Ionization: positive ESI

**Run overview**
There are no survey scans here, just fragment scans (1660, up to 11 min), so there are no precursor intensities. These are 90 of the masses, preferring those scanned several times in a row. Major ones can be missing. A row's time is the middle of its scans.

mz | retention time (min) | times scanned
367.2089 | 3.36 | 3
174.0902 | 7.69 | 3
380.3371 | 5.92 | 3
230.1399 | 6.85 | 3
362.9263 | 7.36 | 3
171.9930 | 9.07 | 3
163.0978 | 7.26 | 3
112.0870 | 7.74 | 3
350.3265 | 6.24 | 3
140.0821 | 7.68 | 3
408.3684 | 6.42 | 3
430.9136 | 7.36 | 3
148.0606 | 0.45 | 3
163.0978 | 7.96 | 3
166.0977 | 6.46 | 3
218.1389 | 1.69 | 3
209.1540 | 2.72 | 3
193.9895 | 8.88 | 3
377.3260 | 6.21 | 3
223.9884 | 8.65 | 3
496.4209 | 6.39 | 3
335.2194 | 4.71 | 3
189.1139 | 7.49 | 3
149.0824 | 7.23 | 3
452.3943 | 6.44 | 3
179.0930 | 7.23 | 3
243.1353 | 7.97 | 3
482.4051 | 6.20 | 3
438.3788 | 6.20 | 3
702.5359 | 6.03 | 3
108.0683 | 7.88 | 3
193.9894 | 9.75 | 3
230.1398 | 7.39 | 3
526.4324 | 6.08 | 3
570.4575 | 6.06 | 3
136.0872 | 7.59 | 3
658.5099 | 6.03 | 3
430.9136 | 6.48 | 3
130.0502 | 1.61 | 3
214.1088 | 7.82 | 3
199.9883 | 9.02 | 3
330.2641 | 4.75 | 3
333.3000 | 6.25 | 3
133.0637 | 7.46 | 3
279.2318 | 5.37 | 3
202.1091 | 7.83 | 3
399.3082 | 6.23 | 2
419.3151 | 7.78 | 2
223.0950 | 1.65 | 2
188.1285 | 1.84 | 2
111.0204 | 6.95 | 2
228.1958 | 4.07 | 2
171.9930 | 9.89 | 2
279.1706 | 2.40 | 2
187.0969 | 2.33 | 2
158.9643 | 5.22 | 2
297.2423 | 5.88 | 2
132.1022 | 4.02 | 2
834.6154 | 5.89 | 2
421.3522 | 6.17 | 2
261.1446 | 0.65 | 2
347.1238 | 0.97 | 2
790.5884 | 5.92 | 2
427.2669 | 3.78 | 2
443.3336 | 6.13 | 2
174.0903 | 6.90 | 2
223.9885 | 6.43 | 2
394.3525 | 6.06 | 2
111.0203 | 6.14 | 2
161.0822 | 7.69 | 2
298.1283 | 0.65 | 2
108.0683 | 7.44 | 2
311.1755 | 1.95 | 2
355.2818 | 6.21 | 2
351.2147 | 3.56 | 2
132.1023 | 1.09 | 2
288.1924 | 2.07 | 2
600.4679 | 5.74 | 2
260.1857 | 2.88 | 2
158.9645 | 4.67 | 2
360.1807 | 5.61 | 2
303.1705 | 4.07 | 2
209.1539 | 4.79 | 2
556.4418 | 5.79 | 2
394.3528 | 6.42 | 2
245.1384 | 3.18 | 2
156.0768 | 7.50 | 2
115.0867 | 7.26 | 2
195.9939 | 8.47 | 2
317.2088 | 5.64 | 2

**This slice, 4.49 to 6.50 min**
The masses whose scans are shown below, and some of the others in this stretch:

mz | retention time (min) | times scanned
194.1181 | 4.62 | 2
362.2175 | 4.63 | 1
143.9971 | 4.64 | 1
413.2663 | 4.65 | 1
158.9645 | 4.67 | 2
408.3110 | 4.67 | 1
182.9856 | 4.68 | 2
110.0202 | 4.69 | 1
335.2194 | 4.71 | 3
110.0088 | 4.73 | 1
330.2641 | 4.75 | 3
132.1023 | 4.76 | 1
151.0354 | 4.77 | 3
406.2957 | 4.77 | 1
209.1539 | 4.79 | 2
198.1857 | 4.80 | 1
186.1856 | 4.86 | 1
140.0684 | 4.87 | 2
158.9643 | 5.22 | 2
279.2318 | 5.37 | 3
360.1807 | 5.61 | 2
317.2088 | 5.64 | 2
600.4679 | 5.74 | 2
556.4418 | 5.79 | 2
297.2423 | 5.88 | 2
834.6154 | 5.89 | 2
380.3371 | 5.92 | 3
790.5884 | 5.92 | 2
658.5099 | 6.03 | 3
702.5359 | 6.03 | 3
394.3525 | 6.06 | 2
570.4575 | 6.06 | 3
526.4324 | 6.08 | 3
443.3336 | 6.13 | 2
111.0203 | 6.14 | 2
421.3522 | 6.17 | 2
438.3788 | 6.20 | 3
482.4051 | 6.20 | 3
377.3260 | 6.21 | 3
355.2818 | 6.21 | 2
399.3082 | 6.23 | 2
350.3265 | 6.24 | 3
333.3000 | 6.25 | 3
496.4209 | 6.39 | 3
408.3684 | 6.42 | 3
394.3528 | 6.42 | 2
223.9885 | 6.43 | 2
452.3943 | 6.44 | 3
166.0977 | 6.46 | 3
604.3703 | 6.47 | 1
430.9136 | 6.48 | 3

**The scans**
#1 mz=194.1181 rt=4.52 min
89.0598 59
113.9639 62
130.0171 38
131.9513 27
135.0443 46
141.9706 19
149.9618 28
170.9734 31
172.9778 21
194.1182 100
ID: Best ion formula, uncertain: C11H16NO2+. This scan alone may not settle the call.

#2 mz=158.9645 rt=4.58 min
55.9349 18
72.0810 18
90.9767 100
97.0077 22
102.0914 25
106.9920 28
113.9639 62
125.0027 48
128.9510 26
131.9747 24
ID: Reads as salt cluster ion. This scan alone may not settle the call.

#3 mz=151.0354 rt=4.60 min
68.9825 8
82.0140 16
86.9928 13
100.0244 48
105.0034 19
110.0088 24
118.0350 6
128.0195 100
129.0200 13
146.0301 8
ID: Reads as magnesium adduct ion (MgC5H7N2O2+).

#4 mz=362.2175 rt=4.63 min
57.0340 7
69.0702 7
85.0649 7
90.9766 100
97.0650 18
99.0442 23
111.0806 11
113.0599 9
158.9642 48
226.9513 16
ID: Ion formula C17H32NO7+; adduct and structure open. This scan alone may not settle the call. Some main peaks are unassigned, so the spectrum may be mixed.

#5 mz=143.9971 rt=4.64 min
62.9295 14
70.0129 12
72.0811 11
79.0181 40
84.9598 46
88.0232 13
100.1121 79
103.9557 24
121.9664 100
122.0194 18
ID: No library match. No formula scored well. Low-mass fragments fit 79.0181 C5H3O+.

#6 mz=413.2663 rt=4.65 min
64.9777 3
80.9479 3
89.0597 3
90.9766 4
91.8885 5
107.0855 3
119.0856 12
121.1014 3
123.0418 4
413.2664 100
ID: Best ion formula, uncertain: C24H38NaO4+.

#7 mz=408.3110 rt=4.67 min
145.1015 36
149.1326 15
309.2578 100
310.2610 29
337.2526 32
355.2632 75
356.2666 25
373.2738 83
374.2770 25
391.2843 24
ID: Formula C24H38O4, ion [M+NH4]+. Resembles 12-Ketolithocholic acid (CC(CCC(=O)O)C1CCC2C3CCC4CC(O)CCC4(C)C3CC(=O)C12C) but not peak for peak; possibly an isomer. Class: Steroids and steroid derivatives.

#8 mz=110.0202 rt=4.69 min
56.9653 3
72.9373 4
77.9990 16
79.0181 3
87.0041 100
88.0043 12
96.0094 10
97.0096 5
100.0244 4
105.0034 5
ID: Reads as inorganic or metal-containing ion. This scan alone may not settle the call.

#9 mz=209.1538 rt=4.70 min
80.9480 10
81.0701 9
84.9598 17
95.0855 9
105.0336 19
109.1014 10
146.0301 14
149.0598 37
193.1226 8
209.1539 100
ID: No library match. No formula scored well. Low-mass fragments fit 109.1014 C8H13+, 95.0855 C7H11+, 81.0701 C6H9+.

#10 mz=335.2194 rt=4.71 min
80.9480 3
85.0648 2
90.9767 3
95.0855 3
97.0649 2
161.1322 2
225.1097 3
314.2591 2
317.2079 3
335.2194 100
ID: Best ion formula, uncertain: C18H32NaO4+.

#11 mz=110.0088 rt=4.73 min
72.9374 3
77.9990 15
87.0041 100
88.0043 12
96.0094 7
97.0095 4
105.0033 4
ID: Reads as magnesium adduct ion (MgC3H4NO2+).

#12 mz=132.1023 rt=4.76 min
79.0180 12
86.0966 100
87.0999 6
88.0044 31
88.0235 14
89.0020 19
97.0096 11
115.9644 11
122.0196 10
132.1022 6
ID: Tentatively Leucine, CC(C)CC(N)C(=O)O or a related isomer (C6H13NO2, [M+H]+). Class: Carboxylic acids and derivatives.

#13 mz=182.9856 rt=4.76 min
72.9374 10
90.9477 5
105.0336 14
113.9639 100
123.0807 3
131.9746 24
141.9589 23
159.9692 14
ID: Reads as inorganic or metal-containing ion.

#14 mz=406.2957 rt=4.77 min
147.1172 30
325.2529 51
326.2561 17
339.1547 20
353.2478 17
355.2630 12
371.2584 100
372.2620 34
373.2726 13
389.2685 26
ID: Tentatively 3,12-Diketocholanic acid, CC(CCC(=O)O)C1CCC2C3CCC4CC(=O)CCC4(C)C3CC(=O)C12C (C24H36O4, [M+NH4]+). Class: Steroids and steroid derivatives.
Structure candidates for C24H36O4 [M+NH4]+, most likely first:
  0.59 3,12-Diketocholanic acid, CC(CCC(=O)O)C1CCC2C3CCC4CC(=O)CCC4(C)C3CC(=O)C12C
  0.08 3,7-Diketocholanic acid, CC(CCC(=O)O)C1CCC2C3C(=O)CC4CC(=O)CCC4(C)C3CCC12C
  0.03 3,6-Diketocholanic acid, CC(CCC(=O)O)C1CCC2C3CC(=O)C4CC(=O)CCC4(C)C3CCC12C
  0.03 7,12-Dioxo-5beta-cholan-24-oic acid, CC(CCC(=O)O)C1CCC2C3C(=O)CC4CCCCC4(C)C3CC(=O)C12C
  0.27 something else

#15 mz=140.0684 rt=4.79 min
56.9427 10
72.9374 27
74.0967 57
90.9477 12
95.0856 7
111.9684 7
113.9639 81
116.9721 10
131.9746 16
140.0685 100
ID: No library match. No formula scored well.

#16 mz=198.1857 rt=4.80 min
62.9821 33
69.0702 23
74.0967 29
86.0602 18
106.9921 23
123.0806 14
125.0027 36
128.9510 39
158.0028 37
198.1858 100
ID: Ion formula C12H24NO+; adduct and structure open. This scan alone may not settle the call. Some main peaks are unassigned, so the spectrum may be mixed.

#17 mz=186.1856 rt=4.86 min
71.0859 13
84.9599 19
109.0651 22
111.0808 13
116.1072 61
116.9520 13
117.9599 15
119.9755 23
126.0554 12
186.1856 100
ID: Likely formula C11H23NO ([M+H]+, ion C11H24NO+).

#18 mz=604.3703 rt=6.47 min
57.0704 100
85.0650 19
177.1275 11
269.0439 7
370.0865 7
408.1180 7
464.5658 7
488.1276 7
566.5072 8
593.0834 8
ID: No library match. Candidate ion formulas, none certain: C30H54NO11+ 0.14. Low-mass fragments fit 85.0650 C5H9O+, 57.0704 C4H9+.

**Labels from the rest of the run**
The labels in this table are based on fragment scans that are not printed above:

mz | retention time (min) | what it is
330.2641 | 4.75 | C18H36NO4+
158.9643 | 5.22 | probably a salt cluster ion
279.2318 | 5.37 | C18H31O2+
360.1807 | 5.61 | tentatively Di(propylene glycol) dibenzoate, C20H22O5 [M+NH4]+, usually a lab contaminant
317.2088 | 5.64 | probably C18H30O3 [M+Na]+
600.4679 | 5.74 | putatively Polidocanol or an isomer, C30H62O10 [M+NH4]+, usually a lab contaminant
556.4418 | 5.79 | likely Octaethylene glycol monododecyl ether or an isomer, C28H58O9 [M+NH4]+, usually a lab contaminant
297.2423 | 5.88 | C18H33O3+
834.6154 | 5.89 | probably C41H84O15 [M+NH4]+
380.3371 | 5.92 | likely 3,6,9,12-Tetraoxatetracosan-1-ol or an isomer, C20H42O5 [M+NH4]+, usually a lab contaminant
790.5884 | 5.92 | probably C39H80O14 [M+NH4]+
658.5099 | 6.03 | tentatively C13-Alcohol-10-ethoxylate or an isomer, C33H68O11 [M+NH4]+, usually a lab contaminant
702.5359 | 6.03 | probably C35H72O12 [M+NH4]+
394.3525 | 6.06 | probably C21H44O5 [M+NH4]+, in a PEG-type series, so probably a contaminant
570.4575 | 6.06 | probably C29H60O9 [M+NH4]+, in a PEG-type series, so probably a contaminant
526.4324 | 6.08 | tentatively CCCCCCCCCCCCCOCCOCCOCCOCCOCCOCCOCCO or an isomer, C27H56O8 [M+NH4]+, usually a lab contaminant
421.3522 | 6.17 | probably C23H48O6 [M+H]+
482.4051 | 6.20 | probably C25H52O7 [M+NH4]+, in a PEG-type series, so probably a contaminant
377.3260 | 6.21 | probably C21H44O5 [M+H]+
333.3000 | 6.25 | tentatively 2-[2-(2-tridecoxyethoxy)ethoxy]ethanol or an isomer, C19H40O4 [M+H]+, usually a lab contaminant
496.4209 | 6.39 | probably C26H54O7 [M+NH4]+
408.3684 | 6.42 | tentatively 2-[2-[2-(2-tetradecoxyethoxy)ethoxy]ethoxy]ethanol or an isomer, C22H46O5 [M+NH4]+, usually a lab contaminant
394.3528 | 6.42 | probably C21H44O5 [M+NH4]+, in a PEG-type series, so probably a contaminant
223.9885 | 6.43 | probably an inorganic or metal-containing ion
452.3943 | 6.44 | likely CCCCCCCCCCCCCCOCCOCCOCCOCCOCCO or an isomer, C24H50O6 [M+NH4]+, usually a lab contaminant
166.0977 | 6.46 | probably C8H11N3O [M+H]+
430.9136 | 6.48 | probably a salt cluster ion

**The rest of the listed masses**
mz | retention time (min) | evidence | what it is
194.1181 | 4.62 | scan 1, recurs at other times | tentatively C11H16NO2+ (perhaps background, or a peak's tail)
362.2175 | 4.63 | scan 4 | probably C17H32NO7+ (the spectrum may be mixed)
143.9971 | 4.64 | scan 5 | unknown
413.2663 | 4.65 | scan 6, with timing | probably [M+Na]+ of the molecule that gives 408.3110 (tentatively 12-Ketolithocholic acid or an isomer)
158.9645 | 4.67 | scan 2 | probably a salt cluster ion
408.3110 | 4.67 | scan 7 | tentatively 12-Ketolithocholic acid or an isomer, C24H38O4 [M+NH4]+
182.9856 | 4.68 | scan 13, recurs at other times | probably an inorganic or metal-containing ion (perhaps background, or a peak's tail)
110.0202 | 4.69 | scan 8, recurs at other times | probably an inorganic or metal-containing ion (perhaps background, or a peak's tail)
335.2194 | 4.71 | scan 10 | tentatively C18H32NaO4+
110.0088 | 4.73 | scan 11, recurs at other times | probably a magnesium adduct ion (perhaps background, or a peak's tail)
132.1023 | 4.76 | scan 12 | tentatively Leucine or an isomer, C6H13NO2 [M+H]+
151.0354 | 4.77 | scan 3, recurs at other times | probably a magnesium adduct ion (perhaps background, or a peak's tail)
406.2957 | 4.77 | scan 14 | tentatively 3,12-Diketocholanic acid, C24H36O4 [M+NH4]+
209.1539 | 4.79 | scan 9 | unknown
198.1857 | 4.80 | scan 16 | probably C12H24NO+ (the spectrum may be mixed)
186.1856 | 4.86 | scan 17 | probably C11H23NO [M+H]+
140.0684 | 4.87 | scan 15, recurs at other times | unknown (perhaps background, or a peak's tail)
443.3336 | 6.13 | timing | probably [M+Na]+ of the molecule that gives 421.3522 (C23H48O6)
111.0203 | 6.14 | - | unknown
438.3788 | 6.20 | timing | probably [M+NH4]+ of the molecule that gives 421.3522 (C23H48O6)
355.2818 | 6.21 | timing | probably [M+Na]+ of the molecule that gives 333.3000 (tentatively 2-[2-(2-tridecoxyethoxy)ethoxy]ethanol or an isomer), usually a lab contaminant
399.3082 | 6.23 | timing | probably [M+Na]+ of the molecule that gives 377.3260 (C21H44O5)
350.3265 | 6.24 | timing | probably [M+NH4]+ of the molecule that gives 333.3000 (tentatively 2-[2-(2-tridecoxyethoxy)ethoxy]ethanol or an isomer), usually a lab contaminant
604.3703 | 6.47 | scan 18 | unknown

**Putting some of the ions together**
- At 4.67 min, 2 masses probably come from one molecule, tentatively 12-Ketolithocholic acid or an isomer (C24H38O4): 408.3110 [M+NH4]+ and 413.2663 [M+Na]+.
- At 6.17 min, 3 masses probably come from one molecule, C23H48O6: 421.3522 [M+H]+, 443.3336 [M+Na]+ and 438.3788 [M+NH4]+.
- At 6.21 min, 2 masses probably come from one molecule, C21H44O5: 377.3260 [M+H]+ and 399.3082 [M+Na]+.
- At 6.25 min, 3 masses probably come from one molecule, tentatively 2-[2-(2-tridecoxyethoxy)ethoxy]ethanol or an isomer (C19H40O4), usually a lab contaminant: 333.3000 [M+H]+, 355.2818 [M+Na]+ and 350.3265 [M+NH4]+.